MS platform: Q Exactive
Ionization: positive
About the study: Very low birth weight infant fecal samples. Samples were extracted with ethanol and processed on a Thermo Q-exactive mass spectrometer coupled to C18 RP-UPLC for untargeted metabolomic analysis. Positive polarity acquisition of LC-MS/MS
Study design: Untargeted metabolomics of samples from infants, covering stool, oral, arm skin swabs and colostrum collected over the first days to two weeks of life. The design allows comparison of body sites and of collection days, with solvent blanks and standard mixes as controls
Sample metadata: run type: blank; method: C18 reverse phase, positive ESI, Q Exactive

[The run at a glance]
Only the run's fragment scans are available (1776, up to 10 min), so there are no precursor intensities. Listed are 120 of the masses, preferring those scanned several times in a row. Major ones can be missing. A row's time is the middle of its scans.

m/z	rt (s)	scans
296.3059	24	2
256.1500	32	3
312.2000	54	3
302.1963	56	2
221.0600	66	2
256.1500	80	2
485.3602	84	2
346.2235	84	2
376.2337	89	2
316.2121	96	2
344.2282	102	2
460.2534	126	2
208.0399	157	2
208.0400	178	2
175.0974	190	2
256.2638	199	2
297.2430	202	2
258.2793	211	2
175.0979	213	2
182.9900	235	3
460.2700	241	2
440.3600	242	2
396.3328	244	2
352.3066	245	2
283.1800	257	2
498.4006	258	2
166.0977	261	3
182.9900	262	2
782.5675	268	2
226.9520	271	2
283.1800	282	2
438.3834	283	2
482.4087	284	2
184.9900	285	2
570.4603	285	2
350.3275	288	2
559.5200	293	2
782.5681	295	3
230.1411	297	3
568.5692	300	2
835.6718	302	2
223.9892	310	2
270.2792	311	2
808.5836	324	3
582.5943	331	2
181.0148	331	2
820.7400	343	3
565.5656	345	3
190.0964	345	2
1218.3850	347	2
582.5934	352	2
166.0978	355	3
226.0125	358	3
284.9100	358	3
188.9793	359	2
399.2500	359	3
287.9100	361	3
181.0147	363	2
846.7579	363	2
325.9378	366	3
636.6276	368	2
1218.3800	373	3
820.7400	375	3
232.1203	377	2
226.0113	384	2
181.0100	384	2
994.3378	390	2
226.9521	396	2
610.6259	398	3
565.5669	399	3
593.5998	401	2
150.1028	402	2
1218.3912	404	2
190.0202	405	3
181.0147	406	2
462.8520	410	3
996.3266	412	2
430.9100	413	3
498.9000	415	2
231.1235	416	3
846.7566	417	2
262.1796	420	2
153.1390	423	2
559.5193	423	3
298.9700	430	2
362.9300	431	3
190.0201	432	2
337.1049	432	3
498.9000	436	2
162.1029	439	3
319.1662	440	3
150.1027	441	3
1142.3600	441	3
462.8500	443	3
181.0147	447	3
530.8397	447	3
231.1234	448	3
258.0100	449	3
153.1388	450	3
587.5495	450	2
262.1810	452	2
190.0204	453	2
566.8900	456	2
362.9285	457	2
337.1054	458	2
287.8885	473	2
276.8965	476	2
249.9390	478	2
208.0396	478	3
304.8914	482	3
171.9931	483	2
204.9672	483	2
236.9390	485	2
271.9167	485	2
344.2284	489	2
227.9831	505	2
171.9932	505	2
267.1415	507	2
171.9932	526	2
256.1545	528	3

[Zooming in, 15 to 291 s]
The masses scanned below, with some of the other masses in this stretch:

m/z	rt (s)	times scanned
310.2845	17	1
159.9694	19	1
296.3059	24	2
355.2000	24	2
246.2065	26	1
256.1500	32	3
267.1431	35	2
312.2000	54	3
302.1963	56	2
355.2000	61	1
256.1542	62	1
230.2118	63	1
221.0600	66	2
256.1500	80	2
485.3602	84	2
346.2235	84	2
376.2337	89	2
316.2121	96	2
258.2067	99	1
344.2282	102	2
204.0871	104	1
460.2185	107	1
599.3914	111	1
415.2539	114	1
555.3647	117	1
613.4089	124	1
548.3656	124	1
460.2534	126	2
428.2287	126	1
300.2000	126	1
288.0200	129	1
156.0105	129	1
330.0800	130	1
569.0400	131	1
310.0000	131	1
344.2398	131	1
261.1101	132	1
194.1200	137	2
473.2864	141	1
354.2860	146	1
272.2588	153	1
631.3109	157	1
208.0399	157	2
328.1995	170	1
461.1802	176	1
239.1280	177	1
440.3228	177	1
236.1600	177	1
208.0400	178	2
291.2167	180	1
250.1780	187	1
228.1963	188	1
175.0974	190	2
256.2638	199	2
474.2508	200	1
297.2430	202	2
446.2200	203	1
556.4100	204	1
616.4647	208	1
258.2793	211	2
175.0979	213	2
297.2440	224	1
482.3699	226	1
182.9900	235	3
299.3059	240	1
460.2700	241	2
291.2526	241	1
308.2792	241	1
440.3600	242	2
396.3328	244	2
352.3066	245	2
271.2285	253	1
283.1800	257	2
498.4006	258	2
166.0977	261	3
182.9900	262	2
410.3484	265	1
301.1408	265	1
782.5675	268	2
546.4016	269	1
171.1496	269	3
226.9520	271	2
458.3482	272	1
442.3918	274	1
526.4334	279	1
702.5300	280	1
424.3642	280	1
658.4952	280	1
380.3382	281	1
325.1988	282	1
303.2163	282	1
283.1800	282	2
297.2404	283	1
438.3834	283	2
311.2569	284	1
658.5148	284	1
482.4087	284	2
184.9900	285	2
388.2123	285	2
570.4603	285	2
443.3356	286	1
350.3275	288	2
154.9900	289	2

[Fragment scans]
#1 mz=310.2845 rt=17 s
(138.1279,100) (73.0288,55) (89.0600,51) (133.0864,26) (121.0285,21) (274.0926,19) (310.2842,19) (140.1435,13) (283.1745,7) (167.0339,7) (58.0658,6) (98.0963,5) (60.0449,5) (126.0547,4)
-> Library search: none. No confident formula. Low-mass fragments fit 140.1435 C9H18N+, 138.1279 C9H16N+, 89.0600 C4H9O2+, 73.0288 C3H5O2+, 58.0658 C3H8N+. Possible markers: 89.0600 (polyethylene glycol unit).

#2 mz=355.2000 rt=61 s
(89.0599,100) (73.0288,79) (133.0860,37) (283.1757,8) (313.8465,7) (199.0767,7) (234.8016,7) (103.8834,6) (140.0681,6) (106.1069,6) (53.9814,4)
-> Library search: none. No confident formula. Low-mass fragments fit 133.0860 C6H13O3+, 89.0599 C4H9O2+, 73.0288 C3H5O2+. Possible markers: 133.0860 (polyethylene glycol unit), 89.0599 (polyethylene glycol unit).

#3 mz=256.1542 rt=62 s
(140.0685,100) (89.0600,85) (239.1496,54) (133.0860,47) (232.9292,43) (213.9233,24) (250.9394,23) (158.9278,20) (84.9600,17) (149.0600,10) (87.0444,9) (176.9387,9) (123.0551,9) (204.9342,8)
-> Ion formula probably C13H22NO4+. Another ion of the same compound would help confirm this. Much of the strong signal is not assigned to this ion.

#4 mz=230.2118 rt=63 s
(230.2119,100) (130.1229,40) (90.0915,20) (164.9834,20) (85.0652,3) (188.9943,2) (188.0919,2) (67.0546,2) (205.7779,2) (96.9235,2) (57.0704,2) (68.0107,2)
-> C13H28NO2+; most likely C13H27NO2 as [M+H]+. No structure assigned.
Structure candidates for C13H27NO2 [M+H]+, most likely first:
  1-(2-hydroxybutyl)-2,2,6,6-tetramethylpiperidin-4-ol, CCC(O)CN1C(C)(C)CC(O)CC1(C)C 22%
  1-(4-hydroxybutyl)-2,2,6,6-tetramethylpiperidin-4-ol, CC1(C)CC(O)CC(C)(C)N1CCCCO 10%
  CC(C)(O)CN1C(C)(C)CC(O)CC1(C)C 4%
  other 64%

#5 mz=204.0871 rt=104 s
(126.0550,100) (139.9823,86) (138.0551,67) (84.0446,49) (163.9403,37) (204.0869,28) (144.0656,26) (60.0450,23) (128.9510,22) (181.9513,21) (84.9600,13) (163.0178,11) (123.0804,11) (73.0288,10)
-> Fragment formulas: 144.0656 C6H10NO3+, 138.0551 C7H8NO2+, 126.0550 C6H8NO2+, 84.0446 C4H6NO+. [M+H-H2O]+ of C8H15NO6; a weak lead is N-acetylglucosamine, CC(=O)NC1C(O)OC(CO)C(O)C1O or something close to it.
Structure candidates, most likely first:
  N-acetylglucosamine, CC(=O)NC1C(O)OC(CO)C(O)C1O as [M+H-H2O]+ 10%
  N-Acetyl-glucopyranosylamine, CC(=O)NC1OC(CO)C(O)C(O)C1O as [M+H-H2O]+ 8%
  CC1=NC2C(O1)OC(CO)C(O)C2O as [M+H]+ 6%
  N-Acetyl-D-Mannosamine, CC(=O)NC(C=O)C(O)C(O)C(O)CO as [M+H-H2O]+ 4%
  other 72%

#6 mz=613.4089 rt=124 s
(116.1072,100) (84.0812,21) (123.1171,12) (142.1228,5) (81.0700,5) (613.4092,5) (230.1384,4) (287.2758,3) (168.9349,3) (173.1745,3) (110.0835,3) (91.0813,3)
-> Ion formula probably C32H57N2O9+.

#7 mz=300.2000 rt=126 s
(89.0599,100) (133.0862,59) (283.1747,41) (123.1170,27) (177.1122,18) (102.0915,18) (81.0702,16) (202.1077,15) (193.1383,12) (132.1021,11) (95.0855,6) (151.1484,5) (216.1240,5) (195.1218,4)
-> [M+NH4]+ of C12H26O7, probably Hexaethylene glycol, OCCOCCOCCOCCOCCOCCO. Likely class: Organooxygen compounds.
Structure candidates for C12H26O7 [M+NH4]+, most likely first:
  Hexaethylene glycol, OCCOCCOCCOCCOCCOCCO 79%
  other 21%

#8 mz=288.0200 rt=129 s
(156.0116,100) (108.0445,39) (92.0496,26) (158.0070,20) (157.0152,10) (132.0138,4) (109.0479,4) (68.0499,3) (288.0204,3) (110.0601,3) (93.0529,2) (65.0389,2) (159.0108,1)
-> Tentatively Cc1onc(NS(=O)(=O)c2ccc(N)cc2)c1Cl (C10H10ClN3O3S, [M+H]+).
Structure candidates for C10H10ClN3O3S [M+H]+, most likely first:
  Cc1onc(NS(=O)(=O)c2ccc(N)cc2)c1Cl 67%
  other 33%

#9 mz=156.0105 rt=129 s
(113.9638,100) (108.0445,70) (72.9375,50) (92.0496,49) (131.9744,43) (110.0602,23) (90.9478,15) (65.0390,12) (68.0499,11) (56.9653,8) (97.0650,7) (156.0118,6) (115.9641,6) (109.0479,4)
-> C6H6NO2S+; most likely C6H5NO2S as [M+H]+. No structure assigned.

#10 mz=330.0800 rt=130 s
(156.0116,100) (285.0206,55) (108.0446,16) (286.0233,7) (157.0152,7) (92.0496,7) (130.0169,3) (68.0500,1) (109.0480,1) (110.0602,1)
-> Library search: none. No confident formula. Low-mass fragments fit 108.0446 C6H6NO+, 92.0496 C6H6N+.

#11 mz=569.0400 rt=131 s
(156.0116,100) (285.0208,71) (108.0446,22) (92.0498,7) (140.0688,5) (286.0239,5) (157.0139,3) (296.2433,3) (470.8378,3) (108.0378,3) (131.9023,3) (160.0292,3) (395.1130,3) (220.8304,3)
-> Possibly a dimer of the ion at 285.0208. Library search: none. No confident formula. Low-mass fragments fit 108.0446 C6H6NO+, 92.0498 C6H6N+.

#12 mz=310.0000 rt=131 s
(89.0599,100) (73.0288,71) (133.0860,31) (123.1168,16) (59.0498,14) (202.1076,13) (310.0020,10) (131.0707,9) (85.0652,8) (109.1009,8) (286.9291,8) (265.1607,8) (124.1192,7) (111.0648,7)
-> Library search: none. No confident formula. Low-mass fragments fit 109.1009 C8H13+, 89.0599 C4H9O2+, 85.0652 C5H9O+, 73.0288 C3H5O2+, 59.0498 C3H7O+. Possible markers: 89.0599 (polyethylene glycol unit).

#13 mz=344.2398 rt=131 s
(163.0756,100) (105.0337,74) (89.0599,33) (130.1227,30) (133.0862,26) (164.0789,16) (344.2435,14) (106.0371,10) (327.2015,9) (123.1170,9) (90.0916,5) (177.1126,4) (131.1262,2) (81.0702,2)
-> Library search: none. No confident formula. Low-mass fragments fit 133.0862 C6H13O3+, 130.1227 C7H16NO+, 123.1170 C9H15+, 90.0916 C4H12NO+, 89.0599 C4H9O2+. Possible markers: 133.0862 (polyethylene glycol unit), 89.0599 (polyethylene glycol unit).

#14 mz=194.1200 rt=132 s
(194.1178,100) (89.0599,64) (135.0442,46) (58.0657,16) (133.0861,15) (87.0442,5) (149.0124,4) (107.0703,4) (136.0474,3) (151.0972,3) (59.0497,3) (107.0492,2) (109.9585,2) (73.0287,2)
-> C11H16NO2+; most likely C11H15NO2 as [M+H]+. No structure assigned.

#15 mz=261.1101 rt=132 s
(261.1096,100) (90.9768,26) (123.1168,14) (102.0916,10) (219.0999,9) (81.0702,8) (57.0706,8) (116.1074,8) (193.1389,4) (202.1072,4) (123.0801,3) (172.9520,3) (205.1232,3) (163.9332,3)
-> Ion formula probably C13H18NaO4+. Another ion of the same compound would help confirm this.

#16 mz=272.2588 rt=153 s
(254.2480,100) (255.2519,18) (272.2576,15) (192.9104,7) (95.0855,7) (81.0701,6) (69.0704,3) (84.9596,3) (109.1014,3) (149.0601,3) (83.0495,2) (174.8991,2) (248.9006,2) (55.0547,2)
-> C16H34NO2+; most likely C16H33NO2 as [M+H]+. No structure assigned.

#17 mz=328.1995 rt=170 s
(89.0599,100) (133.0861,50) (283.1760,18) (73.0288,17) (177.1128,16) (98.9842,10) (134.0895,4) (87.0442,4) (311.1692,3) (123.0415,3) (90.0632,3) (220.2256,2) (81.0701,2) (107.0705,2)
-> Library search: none. No confident formula. Low-mass fragments fit 133.0861 C6H13O3+, 89.0599 C4H9O2+, 73.0288 C3H5O2+. Possible markers: 133.0861 (polyethylene glycol unit), 89.0599 (polyethylene glycol unit).

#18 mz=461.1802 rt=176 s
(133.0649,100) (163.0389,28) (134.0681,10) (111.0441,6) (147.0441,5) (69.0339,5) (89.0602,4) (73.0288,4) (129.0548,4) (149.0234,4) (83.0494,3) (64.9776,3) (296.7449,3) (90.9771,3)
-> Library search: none. Candidate ion formulas, none certain: C23H26N4NaO5+, score 0.09. Low-mass fragments fit 111.0441 C6H7O2+.

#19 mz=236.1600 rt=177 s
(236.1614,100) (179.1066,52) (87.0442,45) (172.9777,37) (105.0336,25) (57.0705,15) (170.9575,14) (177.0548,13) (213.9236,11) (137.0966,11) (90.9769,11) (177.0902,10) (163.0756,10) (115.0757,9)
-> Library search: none. No confident formula. Low-mass fragments fit 115.0757 C6H11O2+, 87.0442 C4H7O2+, 57.0705 C4H9+.

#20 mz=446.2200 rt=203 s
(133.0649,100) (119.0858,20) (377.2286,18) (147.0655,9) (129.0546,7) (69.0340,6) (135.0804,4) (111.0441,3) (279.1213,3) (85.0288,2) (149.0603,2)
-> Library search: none. No confident formula. Low-mass fragments fit 119.0858 C9H11+, 69.0340 C4H5O+.

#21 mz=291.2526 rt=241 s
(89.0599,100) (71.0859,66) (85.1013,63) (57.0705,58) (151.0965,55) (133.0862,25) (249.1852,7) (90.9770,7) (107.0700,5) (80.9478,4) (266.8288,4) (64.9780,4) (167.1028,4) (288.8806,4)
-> Likely 2-[2-(2-decoxyethoxy)ethoxy]ethanol, CCCCCCCCCCOCCOCCOCCO or a close isomer (C16H34O4, [M+H]+). Likely class: Organooxygen compounds.

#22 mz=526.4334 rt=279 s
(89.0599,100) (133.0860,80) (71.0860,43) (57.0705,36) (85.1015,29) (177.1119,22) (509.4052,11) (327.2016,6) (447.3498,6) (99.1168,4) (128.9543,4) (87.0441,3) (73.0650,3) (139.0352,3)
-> Assigned product ions: 71.0860 C5H11+, 57.0705 C4H9+. [M+NH4]+ of C27H56O8; a weak lead is CCCCCCCCCCCCCOCCOCCOCCOCCOCCOCCOCCO or something close to it. Likely class: Organooxygen compounds.

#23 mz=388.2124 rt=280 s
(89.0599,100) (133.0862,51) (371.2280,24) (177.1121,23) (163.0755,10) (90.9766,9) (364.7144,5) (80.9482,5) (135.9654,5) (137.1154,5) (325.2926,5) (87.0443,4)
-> Ion formula probably C22H30NO5+.

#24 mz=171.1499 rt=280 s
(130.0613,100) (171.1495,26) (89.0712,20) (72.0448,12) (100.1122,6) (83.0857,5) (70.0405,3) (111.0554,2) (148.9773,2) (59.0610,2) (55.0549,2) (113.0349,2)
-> Assigned ions: 100.1122 C6H14N+, 89.0712 C3H9N2O+, 83.0857 C6H11+, 72.0448 C3H6NO+. C9H19N2O+; most likely C9H18N2O as [M+H]+. No structure assigned. Much of the strong signal is not assigned to this ion.

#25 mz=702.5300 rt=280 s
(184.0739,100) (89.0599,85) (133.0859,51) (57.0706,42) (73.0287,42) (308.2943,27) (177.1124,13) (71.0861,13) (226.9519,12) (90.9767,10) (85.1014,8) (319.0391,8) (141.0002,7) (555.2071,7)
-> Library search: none. No confident formula. Low-mass fragments fit 89.0599 C4H9O2+, 85.1014 C6H13+, 73.0287 C3H5O2+, 71.0861 C5H11+, 57.0706 C4H9+. Possible markers: 89.0599 (polyethylene glycol unit).

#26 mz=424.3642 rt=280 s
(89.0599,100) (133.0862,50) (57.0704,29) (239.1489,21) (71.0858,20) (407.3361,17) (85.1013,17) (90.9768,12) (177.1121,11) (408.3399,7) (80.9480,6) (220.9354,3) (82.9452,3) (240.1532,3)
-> [M+NH4]+ of C22H46O6; a weak lead is Laureth-5, CCCCCCCCCCCCOCCOCCOCCOCCOCCO or something close to it. Likely class: Organooxygen compounds.

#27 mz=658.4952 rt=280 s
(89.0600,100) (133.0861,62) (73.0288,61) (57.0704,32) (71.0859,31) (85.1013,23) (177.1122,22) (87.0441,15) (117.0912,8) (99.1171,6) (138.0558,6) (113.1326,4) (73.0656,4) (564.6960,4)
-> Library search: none. No confident formula. Low-mass fragments fit 133.0861 C6H13O3+, 89.0600 C4H9O2+, 73.0288 C3H5O2+, 71.0859 C5H11+, 57.0704 C4H9+. Possible markers: 133.0861 (polyethylene glycol unit), 89.0600 (polyethylene glycol unit).

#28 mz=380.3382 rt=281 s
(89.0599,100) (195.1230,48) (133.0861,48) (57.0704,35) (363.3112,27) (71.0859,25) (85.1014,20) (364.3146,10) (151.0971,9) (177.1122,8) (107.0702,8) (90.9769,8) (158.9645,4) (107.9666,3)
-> Likely 3,6,9,12-Tetraoxatetracosan-1-ol, CCCCCCCCCCCCOCCOCCOCCOCCO or a close isomer (C20H42O5, [M+NH4]+). Likely class: Organooxygen compounds.

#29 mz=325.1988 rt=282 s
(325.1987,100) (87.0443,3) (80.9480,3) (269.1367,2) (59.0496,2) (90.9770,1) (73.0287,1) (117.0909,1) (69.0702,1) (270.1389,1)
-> Ion formula probably C16H30NaO5+. A better scan would help confirm this.

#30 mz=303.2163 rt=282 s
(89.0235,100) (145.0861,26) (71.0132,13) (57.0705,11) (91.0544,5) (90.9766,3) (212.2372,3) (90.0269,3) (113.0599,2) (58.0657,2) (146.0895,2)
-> Tentatively dibutyl 2-butoxybutanedioate, CCCCOC(=O)CC(OCCCC)C(=O)OCCCC (C16H30O5, [M+H]+).
Structure candidates for C16H30O5 [M+H]+, most likely first:
  dibutyl 2-butoxybutanedioate, CCCCOC(=O)CC(OCCCC)C(=O)OCCCC 59%
  bis(2-methylpropyl) 2-(2-methylpropoxy)butanedioate, CC(C)COC(=O)CC(OCC(C)C)C(=O)OCC(C)C 9%
  other 32%

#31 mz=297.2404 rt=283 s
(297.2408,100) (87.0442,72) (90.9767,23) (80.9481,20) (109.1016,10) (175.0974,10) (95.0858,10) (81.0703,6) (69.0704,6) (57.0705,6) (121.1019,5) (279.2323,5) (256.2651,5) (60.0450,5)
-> Likely 2-(2-dodecoxyethoxy)ethanol, CCCCCCCCCCCCOCCOCCO or a close isomer (C16H34O3, [M+Na]+). Likely class: Organooxygen compounds. Another ion of the same compound would help confirm this.

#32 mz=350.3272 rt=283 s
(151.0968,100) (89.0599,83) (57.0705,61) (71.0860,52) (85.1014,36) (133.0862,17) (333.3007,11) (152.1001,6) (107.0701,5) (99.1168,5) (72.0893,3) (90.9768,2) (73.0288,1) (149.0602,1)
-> Assigned ions: 333.3007 C19H41O4+, 151.0968 C6H15O4+, 107.0701 C4H11O3+, 85.1014 C6H13+, 71.0860 C5H11+, 57.0705 C4H9+. [M+NH4]+ of C19H40O4; a weak lead is 2-[2-(2-tridecoxyethoxy)ethoxy]ethanol, CCCCCCCCCCCCCOCCOCCOCCO or something close to it. Likely class: Organooxygen compounds.

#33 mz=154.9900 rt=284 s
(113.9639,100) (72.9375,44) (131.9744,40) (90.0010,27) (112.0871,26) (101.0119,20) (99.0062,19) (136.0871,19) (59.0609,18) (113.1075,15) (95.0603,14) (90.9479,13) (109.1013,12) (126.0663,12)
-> Likely iron adduct ion: FeC4H7N2O+.

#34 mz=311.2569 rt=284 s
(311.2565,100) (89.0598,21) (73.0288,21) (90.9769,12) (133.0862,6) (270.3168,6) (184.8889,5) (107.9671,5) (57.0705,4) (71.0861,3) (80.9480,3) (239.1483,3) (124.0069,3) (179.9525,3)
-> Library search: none. No confident formula. Low-mass fragments fit 133.0862 C6H13O3+, 89.0598 C4H9O2+, 73.0288 C3H5O2+, 71.0861 C5H11+, 57.0705 C4H9+. Possible markers: 133.0862 (polyethylene glycol unit), 89.0598 (polyethylene glycol unit).

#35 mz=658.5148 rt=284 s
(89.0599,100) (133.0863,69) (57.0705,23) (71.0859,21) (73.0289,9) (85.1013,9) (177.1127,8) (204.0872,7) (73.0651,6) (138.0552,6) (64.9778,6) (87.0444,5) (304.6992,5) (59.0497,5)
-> [M+NH4]+ of C33H68O11; a weak lead is C13-Alcohol-10-ethoxylate, CCCCCCCCCCCCCOCCOCCOCCOCCOCCOCCOCCOCCOCCOCCO or something close to it. Likely class: Organooxygen compounds.

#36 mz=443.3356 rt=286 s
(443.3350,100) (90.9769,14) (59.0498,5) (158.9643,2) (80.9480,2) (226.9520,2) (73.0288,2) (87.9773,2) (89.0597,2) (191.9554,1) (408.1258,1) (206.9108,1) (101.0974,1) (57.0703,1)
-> The ion is C23H48NaO6+. Another ion of the same compound would help confirm this.

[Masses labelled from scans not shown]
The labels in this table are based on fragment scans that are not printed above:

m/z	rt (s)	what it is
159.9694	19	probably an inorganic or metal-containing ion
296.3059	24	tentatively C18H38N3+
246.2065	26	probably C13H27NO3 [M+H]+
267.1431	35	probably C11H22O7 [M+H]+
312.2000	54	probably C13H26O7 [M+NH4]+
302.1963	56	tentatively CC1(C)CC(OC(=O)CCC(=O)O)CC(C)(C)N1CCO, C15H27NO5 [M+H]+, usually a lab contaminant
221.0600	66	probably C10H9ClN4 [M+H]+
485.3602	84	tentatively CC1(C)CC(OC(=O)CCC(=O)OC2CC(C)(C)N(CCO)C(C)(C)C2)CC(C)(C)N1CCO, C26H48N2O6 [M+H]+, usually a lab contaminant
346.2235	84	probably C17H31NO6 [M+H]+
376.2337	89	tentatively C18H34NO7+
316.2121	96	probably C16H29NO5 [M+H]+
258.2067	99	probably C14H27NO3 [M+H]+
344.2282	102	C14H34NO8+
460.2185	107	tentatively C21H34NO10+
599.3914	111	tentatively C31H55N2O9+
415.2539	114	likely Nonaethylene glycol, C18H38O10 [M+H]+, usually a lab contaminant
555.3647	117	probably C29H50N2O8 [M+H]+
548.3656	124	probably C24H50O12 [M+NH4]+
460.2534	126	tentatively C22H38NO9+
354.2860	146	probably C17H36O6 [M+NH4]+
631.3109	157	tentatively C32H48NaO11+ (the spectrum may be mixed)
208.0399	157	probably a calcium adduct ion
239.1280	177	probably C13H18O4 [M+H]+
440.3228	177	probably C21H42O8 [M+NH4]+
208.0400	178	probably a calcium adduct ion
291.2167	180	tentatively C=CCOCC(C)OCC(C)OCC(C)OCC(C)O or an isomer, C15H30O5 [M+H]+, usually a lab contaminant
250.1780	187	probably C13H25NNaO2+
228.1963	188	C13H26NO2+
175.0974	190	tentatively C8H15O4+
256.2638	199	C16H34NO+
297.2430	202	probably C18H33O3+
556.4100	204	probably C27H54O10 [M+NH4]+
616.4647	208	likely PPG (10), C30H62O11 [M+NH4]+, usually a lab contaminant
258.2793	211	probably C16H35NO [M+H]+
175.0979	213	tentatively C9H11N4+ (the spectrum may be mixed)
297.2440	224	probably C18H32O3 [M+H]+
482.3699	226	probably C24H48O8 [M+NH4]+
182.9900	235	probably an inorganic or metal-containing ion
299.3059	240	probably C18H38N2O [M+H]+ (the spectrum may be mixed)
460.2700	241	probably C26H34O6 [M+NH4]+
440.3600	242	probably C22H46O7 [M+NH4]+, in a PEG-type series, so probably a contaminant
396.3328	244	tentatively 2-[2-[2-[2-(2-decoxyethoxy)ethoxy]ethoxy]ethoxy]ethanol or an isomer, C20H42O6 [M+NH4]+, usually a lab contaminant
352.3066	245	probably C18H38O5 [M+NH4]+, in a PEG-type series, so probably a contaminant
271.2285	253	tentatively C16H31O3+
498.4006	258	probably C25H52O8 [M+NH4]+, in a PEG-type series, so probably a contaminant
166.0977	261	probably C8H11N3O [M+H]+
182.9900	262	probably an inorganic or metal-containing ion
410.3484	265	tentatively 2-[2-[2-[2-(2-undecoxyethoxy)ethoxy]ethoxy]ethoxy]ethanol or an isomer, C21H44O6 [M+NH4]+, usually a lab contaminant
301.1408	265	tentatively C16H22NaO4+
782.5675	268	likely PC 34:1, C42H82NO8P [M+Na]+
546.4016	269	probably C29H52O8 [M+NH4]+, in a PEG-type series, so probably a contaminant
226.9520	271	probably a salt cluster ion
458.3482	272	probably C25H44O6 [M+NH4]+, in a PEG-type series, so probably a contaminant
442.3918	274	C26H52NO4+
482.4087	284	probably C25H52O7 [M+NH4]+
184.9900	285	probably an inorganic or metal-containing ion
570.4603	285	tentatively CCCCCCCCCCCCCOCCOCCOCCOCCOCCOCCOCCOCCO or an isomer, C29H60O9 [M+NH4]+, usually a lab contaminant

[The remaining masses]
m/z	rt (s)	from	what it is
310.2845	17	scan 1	unassigned
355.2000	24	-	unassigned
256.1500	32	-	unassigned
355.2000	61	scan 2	unassigned
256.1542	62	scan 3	tentatively C13H22NO4+ (the spectrum may be mixed)
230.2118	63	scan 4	probably C13H27NO2 [M+H]+
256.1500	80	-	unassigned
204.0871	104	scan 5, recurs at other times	tentatively N-acetylglucosamine or an isomer, C8H15NO6 [M+H-H2O]+ (perhaps background, or a peak's tail)
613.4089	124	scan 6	tentatively C32H57N2O9+
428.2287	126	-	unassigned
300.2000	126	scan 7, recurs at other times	likely Hexaethylene glycol, C12H26O7 [M+NH4]+, usually a lab contaminant (perhaps background, or a peak's tail)
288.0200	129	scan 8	tentatively Cc1onc(NS(=O)(=O)c2ccc(N)cc2)c1Cl, C10H10ClN3O3S [M+H]+, often an added standard
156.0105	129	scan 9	probably C6H5NO2S [M+H]+
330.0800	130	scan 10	unassigned
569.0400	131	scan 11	unassigned
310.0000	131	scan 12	unassigned
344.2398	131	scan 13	unassigned
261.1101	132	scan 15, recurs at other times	tentatively C13H18NaO4+ (perhaps background, or a peak's tail)
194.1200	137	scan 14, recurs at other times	probably C11H15NO2 [M+H]+ (perhaps background, or a peak's tail)
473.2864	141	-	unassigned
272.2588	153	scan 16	probably C16H33NO2 [M+H]+
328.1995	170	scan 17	unassigned
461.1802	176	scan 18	unassigned
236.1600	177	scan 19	unassigned
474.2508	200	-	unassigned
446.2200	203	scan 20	unassigned
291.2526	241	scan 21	likely 2-[2-(2-decoxyethoxy)ethoxy]ethanol or an isomer, C16H34O4 [M+H]+, usually a lab contaminant
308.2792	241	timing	probably [M+NH4]+ of the molecule that gives 291.2526 (likely 2-[2-(2-decoxyethoxy)ethoxy]ethanol or an isomer), usually a lab contaminant
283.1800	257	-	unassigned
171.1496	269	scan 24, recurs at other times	probably C9H18N2O [M+H]+ (the spectrum may be mixed) (perhaps background, or a peak's tail)
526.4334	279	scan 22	tentatively CCCCCCCCCCCCCOCCOCCOCCOCCOCCOCCOCCO or an isomer, C27H56O8 [M+NH4]+, usually a lab contaminant
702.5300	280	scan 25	unassigned
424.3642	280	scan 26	tentatively Laureth-5 or an isomer, C22H46O6 [M+NH4]+, usually a lab contaminant
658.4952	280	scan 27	unassigned
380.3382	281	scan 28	likely 3,6,9,12-Tetraoxatetracosan-1-ol or an isomer, C20H42O5 [M+NH4]+, usually a lab contaminant
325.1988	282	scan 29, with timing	probably [M+Na]+ of the molecule that gives 303.2163 (tentatively dibutyl 2-butoxybutanedioate), usually a lab contaminant
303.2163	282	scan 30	tentatively dibutyl 2-butoxybutanedioate, C16H30O5 [M+H]+, usually a lab contaminant
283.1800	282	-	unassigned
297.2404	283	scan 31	likely 2-(2-dodecoxyethoxy)ethanol or an isomer, C16H34O3 [M+Na]+, usually a lab contaminant
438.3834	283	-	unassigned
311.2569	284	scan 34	unassigned
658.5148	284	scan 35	tentatively C13-Alcohol-10-ethoxylate or an isomer, C33H68O11 [M+NH4]+, usually a lab contaminant
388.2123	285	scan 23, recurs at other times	tentatively C22H30NO5+ (perhaps background, or a peak's tail)
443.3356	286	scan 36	probably C23H48NaO6+
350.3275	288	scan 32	tentatively 2-[2-(2-tridecoxyethoxy)ethoxy]ethanol or an isomer, C19H40O4 [M+NH4]+, usually a lab contaminant
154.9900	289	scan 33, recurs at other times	probably an iron adduct ion (perhaps background, or a peak's tail)

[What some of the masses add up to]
- At 241 s, 2 masses probably come from one molecule, likely 2-[2-(2-decoxyethoxy)ethoxy]ethanol or an isomer (C16H34O4), usually a lab contaminant: 291.2526 [M+H]+ and 308.2792 [M+NH4]+.
- At 282 s, 2 masses probably come from one molecule, tentatively dibutyl 2-butoxybutanedioate (C16H30O5), usually a lab contaminant: 303.2163 [M+H]+ and 325.1988 [M+Na]+.